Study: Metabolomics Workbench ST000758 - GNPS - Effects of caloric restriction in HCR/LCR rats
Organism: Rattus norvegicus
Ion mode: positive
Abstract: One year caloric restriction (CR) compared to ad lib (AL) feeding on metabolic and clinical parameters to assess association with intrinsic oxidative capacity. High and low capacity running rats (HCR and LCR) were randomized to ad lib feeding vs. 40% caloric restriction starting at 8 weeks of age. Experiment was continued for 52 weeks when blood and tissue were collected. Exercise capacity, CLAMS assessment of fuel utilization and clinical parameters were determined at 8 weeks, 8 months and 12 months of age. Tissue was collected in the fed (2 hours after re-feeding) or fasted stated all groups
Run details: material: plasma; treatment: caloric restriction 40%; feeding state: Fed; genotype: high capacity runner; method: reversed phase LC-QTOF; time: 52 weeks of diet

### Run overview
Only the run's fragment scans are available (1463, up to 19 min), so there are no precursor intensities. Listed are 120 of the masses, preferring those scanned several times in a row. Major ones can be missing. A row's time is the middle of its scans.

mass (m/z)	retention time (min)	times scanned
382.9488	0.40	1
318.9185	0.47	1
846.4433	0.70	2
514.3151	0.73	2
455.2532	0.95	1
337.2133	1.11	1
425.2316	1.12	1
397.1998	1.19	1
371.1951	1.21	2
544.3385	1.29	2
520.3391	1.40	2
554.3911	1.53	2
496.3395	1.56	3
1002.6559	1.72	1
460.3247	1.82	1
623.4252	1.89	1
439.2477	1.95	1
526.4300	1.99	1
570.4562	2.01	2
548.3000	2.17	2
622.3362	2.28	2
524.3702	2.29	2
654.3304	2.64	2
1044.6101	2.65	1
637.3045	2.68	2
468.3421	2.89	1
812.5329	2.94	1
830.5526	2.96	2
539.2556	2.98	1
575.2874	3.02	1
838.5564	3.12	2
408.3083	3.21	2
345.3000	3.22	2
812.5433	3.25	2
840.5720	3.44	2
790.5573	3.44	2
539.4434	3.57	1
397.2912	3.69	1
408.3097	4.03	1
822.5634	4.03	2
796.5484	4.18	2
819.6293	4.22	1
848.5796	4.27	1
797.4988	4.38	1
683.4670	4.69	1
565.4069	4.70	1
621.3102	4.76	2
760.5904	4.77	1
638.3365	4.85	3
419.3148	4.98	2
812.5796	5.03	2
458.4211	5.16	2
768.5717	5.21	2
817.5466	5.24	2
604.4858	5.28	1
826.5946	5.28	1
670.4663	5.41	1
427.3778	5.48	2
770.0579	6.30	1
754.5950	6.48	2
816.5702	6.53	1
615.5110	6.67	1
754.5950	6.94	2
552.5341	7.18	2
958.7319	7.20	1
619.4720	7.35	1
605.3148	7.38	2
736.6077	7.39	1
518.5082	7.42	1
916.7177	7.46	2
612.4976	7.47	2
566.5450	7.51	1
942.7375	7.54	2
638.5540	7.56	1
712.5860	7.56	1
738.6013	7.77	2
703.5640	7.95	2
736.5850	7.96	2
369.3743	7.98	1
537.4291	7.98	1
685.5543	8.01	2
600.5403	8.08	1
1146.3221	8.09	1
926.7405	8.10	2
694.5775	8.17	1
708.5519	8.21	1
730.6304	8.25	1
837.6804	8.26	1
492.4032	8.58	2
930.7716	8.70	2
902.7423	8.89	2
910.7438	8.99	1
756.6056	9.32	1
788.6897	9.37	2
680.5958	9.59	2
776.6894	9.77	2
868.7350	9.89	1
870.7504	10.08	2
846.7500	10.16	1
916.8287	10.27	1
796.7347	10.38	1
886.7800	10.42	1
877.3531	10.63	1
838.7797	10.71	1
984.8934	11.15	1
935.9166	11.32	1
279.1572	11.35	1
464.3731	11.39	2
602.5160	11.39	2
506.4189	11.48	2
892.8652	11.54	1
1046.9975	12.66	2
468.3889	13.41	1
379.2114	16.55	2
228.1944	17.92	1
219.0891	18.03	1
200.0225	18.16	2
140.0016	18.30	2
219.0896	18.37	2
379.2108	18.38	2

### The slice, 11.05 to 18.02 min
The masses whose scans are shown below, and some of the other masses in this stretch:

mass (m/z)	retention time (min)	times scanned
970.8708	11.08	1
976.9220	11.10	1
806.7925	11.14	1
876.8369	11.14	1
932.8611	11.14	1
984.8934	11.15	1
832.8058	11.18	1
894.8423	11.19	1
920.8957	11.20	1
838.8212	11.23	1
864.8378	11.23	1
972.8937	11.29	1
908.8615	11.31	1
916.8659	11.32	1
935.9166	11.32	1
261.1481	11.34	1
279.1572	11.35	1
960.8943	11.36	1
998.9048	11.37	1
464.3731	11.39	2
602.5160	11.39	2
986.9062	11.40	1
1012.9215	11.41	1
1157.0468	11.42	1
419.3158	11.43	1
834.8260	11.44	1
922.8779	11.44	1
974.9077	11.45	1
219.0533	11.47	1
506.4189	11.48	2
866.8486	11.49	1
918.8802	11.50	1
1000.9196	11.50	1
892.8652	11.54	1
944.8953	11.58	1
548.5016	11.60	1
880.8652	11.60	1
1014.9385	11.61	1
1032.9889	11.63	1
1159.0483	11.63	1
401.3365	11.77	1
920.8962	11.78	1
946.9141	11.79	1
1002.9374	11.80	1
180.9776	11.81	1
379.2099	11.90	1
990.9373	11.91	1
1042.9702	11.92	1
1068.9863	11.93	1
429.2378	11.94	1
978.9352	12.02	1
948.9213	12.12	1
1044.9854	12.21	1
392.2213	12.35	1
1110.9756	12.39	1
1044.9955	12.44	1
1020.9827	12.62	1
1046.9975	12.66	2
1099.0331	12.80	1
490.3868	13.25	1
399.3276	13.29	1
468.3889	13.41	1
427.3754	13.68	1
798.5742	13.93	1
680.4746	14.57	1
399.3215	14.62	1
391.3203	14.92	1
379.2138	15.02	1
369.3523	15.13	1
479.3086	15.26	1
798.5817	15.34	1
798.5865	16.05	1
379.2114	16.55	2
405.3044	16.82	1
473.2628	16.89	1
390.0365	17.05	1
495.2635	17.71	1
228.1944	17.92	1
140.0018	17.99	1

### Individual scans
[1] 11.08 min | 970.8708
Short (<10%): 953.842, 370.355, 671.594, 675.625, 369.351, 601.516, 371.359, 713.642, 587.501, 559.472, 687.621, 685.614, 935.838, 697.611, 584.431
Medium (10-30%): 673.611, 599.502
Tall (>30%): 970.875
Tentative composition C62H116NO6+.
Assigned peaks: 970.875 precursor; 935.838 C62H111O5+ (H2O + NH3 lost); 713.642 C47H85O4+; 685.614 C45H81O4+; 675.625 C44H83O4+; 673.611 C44H81O4+; 671.594 C44H79O4+; 601.516 C39H69O4+; 599.502 C39H67O4+; 587.501 C38H67O4+; 559.472 C36H63O4+; 369.351 C27H45+

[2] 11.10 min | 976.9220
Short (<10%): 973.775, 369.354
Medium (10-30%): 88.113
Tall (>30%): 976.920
Tentative composition C62H122NO6+. Estimated probability 0.53.
Assigned peaks: 976.920 precursor; 369.354 C27H45+

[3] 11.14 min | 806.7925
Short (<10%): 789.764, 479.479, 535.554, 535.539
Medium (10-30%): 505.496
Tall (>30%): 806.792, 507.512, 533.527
C52H104NO4+; most likely C52H100O4 as [M+NH4]+. No structure assigned. Estimated probability 0.94. Likely class: Fatty Acyls.
Assigned peaks: 806.792 precursor; 789.764 C52H101O4+ (NH3 lost); 533.527 C36H69O2+; 507.512 C34H67O2+; 505.496 C34H65O2+; 479.479 C32H63O2+

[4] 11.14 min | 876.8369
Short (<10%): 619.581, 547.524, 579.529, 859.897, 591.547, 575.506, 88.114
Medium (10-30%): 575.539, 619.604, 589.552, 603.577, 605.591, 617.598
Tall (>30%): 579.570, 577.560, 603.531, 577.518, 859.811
C56H110NO5+; most likely C56H106O5 as [M+NH4]+. No structure assigned. Estimated probability 0.86. Likely class: Glycerolipids. A better scan would help confirm this.
Assigned peaks: 859.811 C56H107O5+ (NH3 lost); 619.604 C41H79O3+; 605.591 C40H77O3+; 603.577 C40H75O3+; 589.552 C39H73O3+; 579.570 C38H75O3+; 577.560 C38H73O3+; 577.518 C37H69O4+; 575.539 C38H71O3+

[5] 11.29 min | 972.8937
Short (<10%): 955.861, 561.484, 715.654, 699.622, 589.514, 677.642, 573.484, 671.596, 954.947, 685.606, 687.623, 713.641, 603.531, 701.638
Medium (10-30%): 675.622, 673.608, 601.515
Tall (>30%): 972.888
Ion formula C62H118NO6+; adduct and structure open. Estimated probability 1.00. Likely class: Glycerolipids.
Assigned peaks: 972.888 precursor; 713.641 C47H85O4+; 677.642 C44H85O4+; 673.608 C44H81O4+; 671.596 C44H79O4+; 603.531 C39H71O4+; 601.515 C39H69O4+; 573.484 C37H65O4+; 561.484 C36H65O4+

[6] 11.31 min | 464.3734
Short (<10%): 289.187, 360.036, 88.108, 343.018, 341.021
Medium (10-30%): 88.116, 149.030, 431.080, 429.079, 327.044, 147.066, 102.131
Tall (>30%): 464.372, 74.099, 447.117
Ion formula C28H50NO4+; adduct and structure open. A better scan would help confirm this. Much of the strong signal is not assigned to this ion.

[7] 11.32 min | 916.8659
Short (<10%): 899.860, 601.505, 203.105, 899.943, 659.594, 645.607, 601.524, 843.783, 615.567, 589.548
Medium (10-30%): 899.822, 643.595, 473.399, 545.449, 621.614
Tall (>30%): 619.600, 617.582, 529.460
C59H114NO5+; most likely C59H110O5 as [M+NH4]+. No structure assigned. Estimated probability 0.93. Likely class: Glycerolipids.
Assigned peaks: 843.783 C55H103O5+ (C4H11N lost); 659.594 C43H79O4+; 621.614 C41H81O3+; 619.600 C41H79O3+; 615.567 C41H75O3+; 473.399 C31H53O3+

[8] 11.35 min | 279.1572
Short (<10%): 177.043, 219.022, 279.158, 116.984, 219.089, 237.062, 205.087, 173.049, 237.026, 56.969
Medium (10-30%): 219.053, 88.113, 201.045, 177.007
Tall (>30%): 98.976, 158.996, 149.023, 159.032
Reads as calcium adduct ion (CaC10H27N2O4+). Estimated probability 0.73.

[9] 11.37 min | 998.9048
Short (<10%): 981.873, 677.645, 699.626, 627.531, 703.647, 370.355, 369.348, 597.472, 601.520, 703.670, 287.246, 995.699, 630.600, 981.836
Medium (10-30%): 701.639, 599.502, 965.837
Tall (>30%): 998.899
Precursor ion composition C64H120NO6+; no structure assigned.
Assigned peaks: 699.626 C46H83O4+; 677.645 C44H85O4+; 630.600 C38H80NO5+; 627.531 C41H71O4+; 601.520 C39H69O4+; 599.502 C39H67O4+

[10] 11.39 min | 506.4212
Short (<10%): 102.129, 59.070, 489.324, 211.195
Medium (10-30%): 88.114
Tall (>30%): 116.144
Low-mass fragments fit 116.144 C7H18N+, 102.129 C6H16N+. Tentative formulas, best first: C31H56NO4+, score 0.27. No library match.

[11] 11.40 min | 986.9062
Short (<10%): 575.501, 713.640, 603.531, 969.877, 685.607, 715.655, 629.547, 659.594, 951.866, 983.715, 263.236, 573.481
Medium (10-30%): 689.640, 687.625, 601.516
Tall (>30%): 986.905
Ion formula C63H120NO6+; adduct and structure open. Estimated probability 1.00. Likely class: Glycerolipids.
Assigned peaks: 986.905 precursor; 715.655 C47H87O4+; 713.640 C47H85O4+; 689.640 C45H85O4+; 687.625 C45H83O4+; 629.547 C41H73O4+; 603.531 C39H71O4+; 601.516 C39H69O4+; 575.501 C37H67O4+

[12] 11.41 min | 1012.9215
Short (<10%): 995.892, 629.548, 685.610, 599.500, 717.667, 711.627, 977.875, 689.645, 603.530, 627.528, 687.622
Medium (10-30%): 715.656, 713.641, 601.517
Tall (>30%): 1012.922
Ion formula C65H122NO6+; adduct and structure open. Estimated probability 1.00. Likely class: Glycerolipids.
Assigned peaks: 1012.922 precursor; 715.656 C47H87O4+; 713.641 C47H85O4+; 685.610 C45H81O4+; 629.548 C41H73O4+; 601.517 C39H69O4+; 599.500 C39H67O4+

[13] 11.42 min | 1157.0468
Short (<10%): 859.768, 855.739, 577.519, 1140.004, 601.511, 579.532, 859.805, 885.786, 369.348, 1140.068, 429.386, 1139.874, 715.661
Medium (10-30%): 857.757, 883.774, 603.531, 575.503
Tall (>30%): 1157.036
Ion formula C73H138NO8+; adduct and structure open. Estimated probability 0.97. Likely class: Glycerolipids.
Assigned peaks: 1157.036 precursor; 885.786 C57H105O6+; 883.774 C57H103O6+; 859.805 C56H107O5+; 857.757 C55H101O6+; 855.739 C55H99O6+

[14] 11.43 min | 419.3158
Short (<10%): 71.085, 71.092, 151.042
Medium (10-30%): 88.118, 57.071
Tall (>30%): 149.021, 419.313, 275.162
Ion formula C26H43O4+; adduct and structure open. A better scan would help confirm this.

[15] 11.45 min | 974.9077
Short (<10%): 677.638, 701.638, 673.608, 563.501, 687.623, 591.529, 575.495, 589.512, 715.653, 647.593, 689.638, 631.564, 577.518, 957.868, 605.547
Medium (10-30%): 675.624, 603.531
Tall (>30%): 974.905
Ion formula C62H120NO6+; adduct and structure open. Estimated probability 1.00. Likely class: Glycerolipids.
Assigned peaks: 974.905 precursor; 687.623 C45H83O4+; 675.624 C44H83O4+; 673.608 C44H81O4+; 647.593 C42H79O4+; 631.564 C41H75O4+; 605.547 C39H73O4+; 603.531 C39H71O4+; 577.518 C37H69O4+; 563.501 C36H67O4+

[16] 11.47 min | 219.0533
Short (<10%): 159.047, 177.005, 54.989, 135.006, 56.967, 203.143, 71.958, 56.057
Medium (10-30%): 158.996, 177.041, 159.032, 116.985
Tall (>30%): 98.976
Likely metal adduct ion. Estimated probability 0.60.

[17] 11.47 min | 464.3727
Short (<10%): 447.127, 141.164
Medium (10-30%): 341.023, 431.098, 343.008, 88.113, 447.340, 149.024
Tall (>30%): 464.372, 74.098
Tentative composition C28H50NO4+. A better scan would help confirm this.

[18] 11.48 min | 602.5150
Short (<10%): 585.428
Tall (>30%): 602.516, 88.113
Tentative composition C38H68NO4+. A better scan would help confirm this. Estimated probability 0.69.
Assigned peaks: 602.516 precursor; 88.113 C5H14N+

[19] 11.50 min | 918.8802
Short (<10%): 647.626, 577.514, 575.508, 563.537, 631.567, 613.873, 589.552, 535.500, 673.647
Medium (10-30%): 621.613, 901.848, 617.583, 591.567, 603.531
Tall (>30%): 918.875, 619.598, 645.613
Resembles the [M+NH4]+ spectrum of TG 56:2 (m/z 932.8641); the precursor differs by +H2 -O. Likely C59H112O5, observed as [M+NH4]+. Suggests a carbonyl reduced to CH2. The link is tentative.
Assigned peaks: 645.613 C43H81O3+; 619.598 C41H79O3+; 617.583 C41H77O3+; 591.567 C39H75O3+; 589.552 C39H73O3+; 563.537 C37H71O3+

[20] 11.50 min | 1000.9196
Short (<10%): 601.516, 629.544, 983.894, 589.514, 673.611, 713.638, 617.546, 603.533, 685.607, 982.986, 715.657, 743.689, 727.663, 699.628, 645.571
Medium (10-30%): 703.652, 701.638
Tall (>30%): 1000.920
Ion formula C64H122NO6+; adduct and structure open. Estimated probability 0.96. Likely class: Glycerolipids.
Assigned peaks: 1000.920 precursor; 983.894 C64H119O6+ (NH3 lost); 743.689 C49H91O4+; 727.663 C48H87O4+; 715.657 C47H87O4+; 699.628 C46H83O4+; 673.611 C44H81O4+; 617.546 C40H73O4+; 603.533 C39H71O4+; 601.516 C39H69O4+

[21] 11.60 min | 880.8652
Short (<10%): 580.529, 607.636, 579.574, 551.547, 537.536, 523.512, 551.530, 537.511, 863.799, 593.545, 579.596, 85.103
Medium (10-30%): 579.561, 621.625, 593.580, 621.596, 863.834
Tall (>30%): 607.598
Ion formula C56H114NO5+; adduct and structure open. Estimated probability 1.00.
Assigned peaks: 607.636 C41H83O2+; 607.598 C40H79O3+; 579.574 C38H75O3+; 523.512 C34H67O3+

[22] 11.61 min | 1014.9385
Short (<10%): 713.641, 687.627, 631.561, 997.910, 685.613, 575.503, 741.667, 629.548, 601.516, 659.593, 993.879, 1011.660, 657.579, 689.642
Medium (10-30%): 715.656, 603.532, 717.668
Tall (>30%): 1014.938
Ion formula C65H124NO6+; adduct and structure open. Estimated probability 0.99.
Assigned peaks: 1014.938 precursor; 997.910 C65H121O6+ (NH3 lost); 715.656 C47H87O4+; 713.641 C47H85O4+; 687.627 C45H83O4+; 685.613 C45H81O4+; 659.593 C43H79O4+; 629.548 C41H73O4+; 603.532 C39H71O4+; 601.516 C39H69O4+; 575.503 C37H67O4+

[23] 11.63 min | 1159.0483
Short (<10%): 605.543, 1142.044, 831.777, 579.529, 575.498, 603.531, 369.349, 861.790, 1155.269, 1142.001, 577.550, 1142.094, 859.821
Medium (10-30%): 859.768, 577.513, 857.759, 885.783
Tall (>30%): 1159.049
Ion formula C73H140NO8+; adduct and structure open. Estimated probability 0.97.
Assigned peaks: 1159.049 precursor; 861.790 C55H105O6+; 857.759 C55H101O6+; 831.777 C54H103O5+

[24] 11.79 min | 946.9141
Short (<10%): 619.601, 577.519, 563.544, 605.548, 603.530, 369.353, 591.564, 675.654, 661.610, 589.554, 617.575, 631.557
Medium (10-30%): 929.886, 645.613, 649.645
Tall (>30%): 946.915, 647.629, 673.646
Tentative: TG O-58:2 (C61H116O5, [M+NH4]+).
Assigned peaks: 946.915 precursor; 929.886 C61H117O5+ (NH3 lost); 673.646 C45H85O3+; 647.629 C43H83O3+; 645.613 C43H81O3+; 619.601 C41H79O3+; 577.519 C37H69O4+

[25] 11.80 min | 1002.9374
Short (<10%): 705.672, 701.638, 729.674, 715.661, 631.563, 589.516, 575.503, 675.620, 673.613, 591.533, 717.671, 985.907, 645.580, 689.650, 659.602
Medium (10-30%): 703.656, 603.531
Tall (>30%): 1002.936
Ion formula C64H124NO6+; adduct and structure open. Estimated probability 0.99. Likely class: Glycerolipids.
Assigned peaks: 1002.936 precursor; 729.674 C48H89O4+; 717.671 C47H89O4+; 715.661 C47H87O4+; 705.672 C46H89O4+; 703.656 C46H87O4+; 689.650 C45H85O4+; 673.613 C44H81O4+; 659.602 C43H79O4+; 645.580 C42H77O4+; 631.563 C41H75O4+; 603.531 C39H71O4+; 591.533 C38H71O4+; 589.516 C38H69O4+; 575.503 C37H67O4+

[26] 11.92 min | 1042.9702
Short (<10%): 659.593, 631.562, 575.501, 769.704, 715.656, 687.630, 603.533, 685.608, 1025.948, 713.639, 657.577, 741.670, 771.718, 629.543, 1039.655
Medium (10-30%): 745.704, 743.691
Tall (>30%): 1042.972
Tentative composition C67H128NO6+.
Assigned peaks: 1042.972 precursor; 1025.948 C67H125O6+ (NH3 lost); 771.718 C51H95O4+; 769.704 C51H93O4+; 745.704 C49H93O4+; 743.691 C49H91O4+; 715.656 C47H87O4+; 687.630 C45H83O4+; 685.608 C45H81O4+; 659.593 C43H79O4+; 657.577 C43H77O4+; 631.562 C41H75O4+; 603.533 C39H71O4+; 575.501 C37H67O4+

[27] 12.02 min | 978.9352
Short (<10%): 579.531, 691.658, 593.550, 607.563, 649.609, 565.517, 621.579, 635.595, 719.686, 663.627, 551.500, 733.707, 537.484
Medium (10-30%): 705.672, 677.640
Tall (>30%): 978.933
[M+NH4]+ of TG 59:0, C62H120O6 (rule-based lipid annotation). Only the total of carbons and double bonds is known.
Assigned peaks: 978.933 precursor; 733.707 C48H93O4+; 719.686 C47H91O4+; 705.672 C46H89O4+; 691.658 C45H87O4+; 677.640 C44H85O4+; 663.627 C43H83O4+; 649.609 C42H81O4+; 635.595 C41H79O4+; 621.579 C40H77O4+; 607.563 C39H75O4+; 593.550 C38H73O4+; 579.531 C37H71O4+; 565.517 C36H69O4+; 551.500 C35H67O4+

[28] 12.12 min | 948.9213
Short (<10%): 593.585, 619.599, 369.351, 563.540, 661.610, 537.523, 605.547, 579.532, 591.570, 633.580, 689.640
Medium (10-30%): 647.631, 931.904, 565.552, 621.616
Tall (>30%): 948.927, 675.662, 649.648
Tentative composition C61H122NO5+.
Assigned peaks: 948.927 precursor; 931.904 C61H119O5+ (NH3 lost); 675.662 C45H87O3+; 649.648 C43H85O3+; 647.631 C43H83O3+; 621.616 C41H81O3+; 619.599 C41H79O3+; 593.585 C39H77O3+; 591.570 C39H75O3+; 579.532 C37H71O4+; 565.552 C37H73O3+; 563.540 C37H71O3+; 537.523 C35H69O3+; 369.351 C27H45+

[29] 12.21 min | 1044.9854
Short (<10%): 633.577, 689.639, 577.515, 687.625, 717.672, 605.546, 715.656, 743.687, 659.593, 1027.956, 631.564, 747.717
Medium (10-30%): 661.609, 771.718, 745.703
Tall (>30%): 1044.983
Tentative composition C67H130NO6+.
Assigned peaks: 1044.983 precursor; 1027.956 C67H127O6+ (NH3 lost); 771.718 C51H95O4+; 745.703 C49H93O4+; 743.687 C49H91O4+; 717.672 C47H89O4+; 715.656 C47H87O4+; 689.639 C45H85O4+; 687.625 C45H83O4+; 661.609 C43H81O4+; 659.593 C43H79O4+; 633.577 C41H77O4+; 631.564 C41H75O4+; 605.546 C39H73O4+; 577.515 C37H69O4+

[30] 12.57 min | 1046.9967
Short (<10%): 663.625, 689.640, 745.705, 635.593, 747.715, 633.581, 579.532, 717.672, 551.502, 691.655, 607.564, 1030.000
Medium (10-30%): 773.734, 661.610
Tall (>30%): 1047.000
Tentative composition C67H132NO6+.
Assigned peaks: 1047.000 precursor; 773.734 C51H97O4+; 745.705 C49H93O4+; 717.672 C47H89O4+; 691.655 C45H87O4+; 689.640 C45H85O4+; 663.625 C43H83O4+; 661.610 C43H81O4+; 635.593 C41H79O4+; 633.581 C41H77O4+; 607.564 C39H75O4+; 579.532 C37H71O4+

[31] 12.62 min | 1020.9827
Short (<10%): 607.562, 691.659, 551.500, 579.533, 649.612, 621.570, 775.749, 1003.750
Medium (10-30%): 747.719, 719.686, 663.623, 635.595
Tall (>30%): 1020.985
Lipid: TG 62:0 (C65H126O6, [M+NH4]+).
Assigned peaks: 1020.985 precursor; 747.719 C49H95O4+; 719.686 C47H91O4+; 691.659 C45H87O4+; 649.612 C42H81O4+; 635.595 C41H79O4+; 607.562 C39H75O4+; 579.533 C37H71O4+

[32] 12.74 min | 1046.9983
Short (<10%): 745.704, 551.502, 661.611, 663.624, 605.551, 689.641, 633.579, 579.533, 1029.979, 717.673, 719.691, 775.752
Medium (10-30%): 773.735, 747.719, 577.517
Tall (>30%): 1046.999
C67H132NO6+; most likely C67H128O6 as [M+NH4]+. No structure assigned. Estimated probability 0.80.
Assigned peaks: 1046.999 precursor; 773.735 C51H97O4+; 747.719 C49H95O4+; 745.704 C49H93O4+; 689.641 C45H85O4+; 663.624 C43H83O4+; 661.611 C43H81O4+; 633.579 C41H77O4+; 605.551 C39H73O4+; 579.533 C37H71O4+; 577.517 C37H69O4+

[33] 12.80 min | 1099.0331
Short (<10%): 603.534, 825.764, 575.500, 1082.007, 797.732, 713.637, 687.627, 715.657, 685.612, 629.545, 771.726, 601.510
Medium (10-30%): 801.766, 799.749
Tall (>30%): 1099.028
Ion formula C71H136NO6+; adduct and structure open. Estimated probability 0.99. Likely class: Glycerolipids.
Assigned peaks: 1099.028 precursor; 1082.007 C71H133O6+ (NH3 lost); 825.764 C55H101O4+; 801.766 C53H101O4+; 799.749 C53H99O4+; 771.726 C51H95O4+; 715.657 C47H87O4+; 687.627 C45H83O4+; 685.612 C45H81O4+

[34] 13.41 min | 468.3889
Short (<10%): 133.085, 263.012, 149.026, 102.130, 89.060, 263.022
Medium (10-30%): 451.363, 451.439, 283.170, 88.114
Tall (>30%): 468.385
Neutral losses: NH3 to 451.363. Low-mass fragments fit 89.060 C4H9O2+. Formula: undetermined. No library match.

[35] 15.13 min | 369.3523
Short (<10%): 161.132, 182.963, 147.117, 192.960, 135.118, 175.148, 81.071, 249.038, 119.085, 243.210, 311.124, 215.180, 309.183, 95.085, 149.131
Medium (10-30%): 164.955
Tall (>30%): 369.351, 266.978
Tentative composition C27H45+. This spectrum alone may not be enough to confirm it.

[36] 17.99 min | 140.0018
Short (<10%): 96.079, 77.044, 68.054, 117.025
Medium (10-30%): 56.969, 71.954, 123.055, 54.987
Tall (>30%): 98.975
Likely inorganic or metal-containing ion. Estimated probability 0.80.

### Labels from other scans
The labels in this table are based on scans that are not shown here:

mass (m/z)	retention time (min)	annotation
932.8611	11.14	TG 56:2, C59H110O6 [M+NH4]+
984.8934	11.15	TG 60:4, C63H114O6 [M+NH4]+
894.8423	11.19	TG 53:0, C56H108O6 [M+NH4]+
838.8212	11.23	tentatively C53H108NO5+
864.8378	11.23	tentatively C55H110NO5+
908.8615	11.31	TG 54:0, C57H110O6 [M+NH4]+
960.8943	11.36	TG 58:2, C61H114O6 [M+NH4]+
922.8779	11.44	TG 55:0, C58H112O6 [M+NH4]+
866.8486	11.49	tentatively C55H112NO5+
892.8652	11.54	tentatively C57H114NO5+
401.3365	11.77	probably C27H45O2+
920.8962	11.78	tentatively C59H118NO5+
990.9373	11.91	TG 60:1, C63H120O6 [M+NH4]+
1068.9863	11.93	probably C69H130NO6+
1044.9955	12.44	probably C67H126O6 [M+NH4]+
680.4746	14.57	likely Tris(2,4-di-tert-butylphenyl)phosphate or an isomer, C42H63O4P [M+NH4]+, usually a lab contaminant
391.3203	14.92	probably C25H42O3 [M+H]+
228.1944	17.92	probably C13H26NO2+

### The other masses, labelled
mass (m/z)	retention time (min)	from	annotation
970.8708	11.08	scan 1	tentatively C62H116NO6+
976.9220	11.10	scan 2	tentatively C62H122NO6+
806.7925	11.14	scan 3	probably C52H100O4 [M+NH4]+
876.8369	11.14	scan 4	probably C56H106O5 [M+NH4]+
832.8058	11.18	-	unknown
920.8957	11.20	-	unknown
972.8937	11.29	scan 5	C62H118NO6+
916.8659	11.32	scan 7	probably C59H110O5 [M+NH4]+
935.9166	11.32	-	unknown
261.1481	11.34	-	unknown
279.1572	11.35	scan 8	probably a calcium adduct ion
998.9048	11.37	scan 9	C64H120NO6+
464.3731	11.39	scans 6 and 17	probably C28H50NO4+ (the spectrum may be mixed)
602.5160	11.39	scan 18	tentatively C38H68NO4+
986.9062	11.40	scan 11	C63H120NO6+
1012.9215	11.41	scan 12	C65H122NO6+
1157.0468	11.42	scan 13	C73H138NO8+
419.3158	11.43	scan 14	probably C26H43O4+
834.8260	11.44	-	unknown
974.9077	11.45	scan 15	C62H120NO6+
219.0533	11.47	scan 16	probably a metal adduct ion
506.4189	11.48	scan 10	unknown
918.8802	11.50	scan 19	probably C59H112O5 [M+NH4]+
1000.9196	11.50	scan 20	C64H122NO6+
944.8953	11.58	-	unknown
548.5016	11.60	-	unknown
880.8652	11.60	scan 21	C56H114NO5+
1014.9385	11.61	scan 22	C65H124NO6+
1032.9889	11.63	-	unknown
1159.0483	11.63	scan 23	C73H140NO8+
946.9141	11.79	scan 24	tentatively TG O-58:2 or an isomer, C61H116O5 [M+NH4]+
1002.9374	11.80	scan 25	C64H124NO6+
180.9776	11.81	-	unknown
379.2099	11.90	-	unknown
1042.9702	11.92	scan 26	tentatively C67H128NO6+
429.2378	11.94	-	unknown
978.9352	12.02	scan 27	TG 59:0, C62H120O6 [M+NH4]+
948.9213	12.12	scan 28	tentatively C61H122NO5+
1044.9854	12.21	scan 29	tentatively C67H130NO6+
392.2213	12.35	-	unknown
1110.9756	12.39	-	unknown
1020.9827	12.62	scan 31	TG 62:0, C65H126O6 [M+NH4]+
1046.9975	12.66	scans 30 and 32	probably C67H128O6 [M+NH4]+
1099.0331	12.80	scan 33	C71H136NO6+
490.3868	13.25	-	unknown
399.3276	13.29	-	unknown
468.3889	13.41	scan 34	unknown
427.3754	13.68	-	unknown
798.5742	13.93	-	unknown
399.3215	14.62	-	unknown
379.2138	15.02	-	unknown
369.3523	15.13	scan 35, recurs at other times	tentatively C27H45+ (perhaps background, or a peak's tail)
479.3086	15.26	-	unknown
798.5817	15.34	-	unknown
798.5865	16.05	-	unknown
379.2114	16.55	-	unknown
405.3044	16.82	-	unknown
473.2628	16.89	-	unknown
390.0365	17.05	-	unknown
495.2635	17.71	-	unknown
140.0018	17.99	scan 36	probably an inorganic or metal-containing ion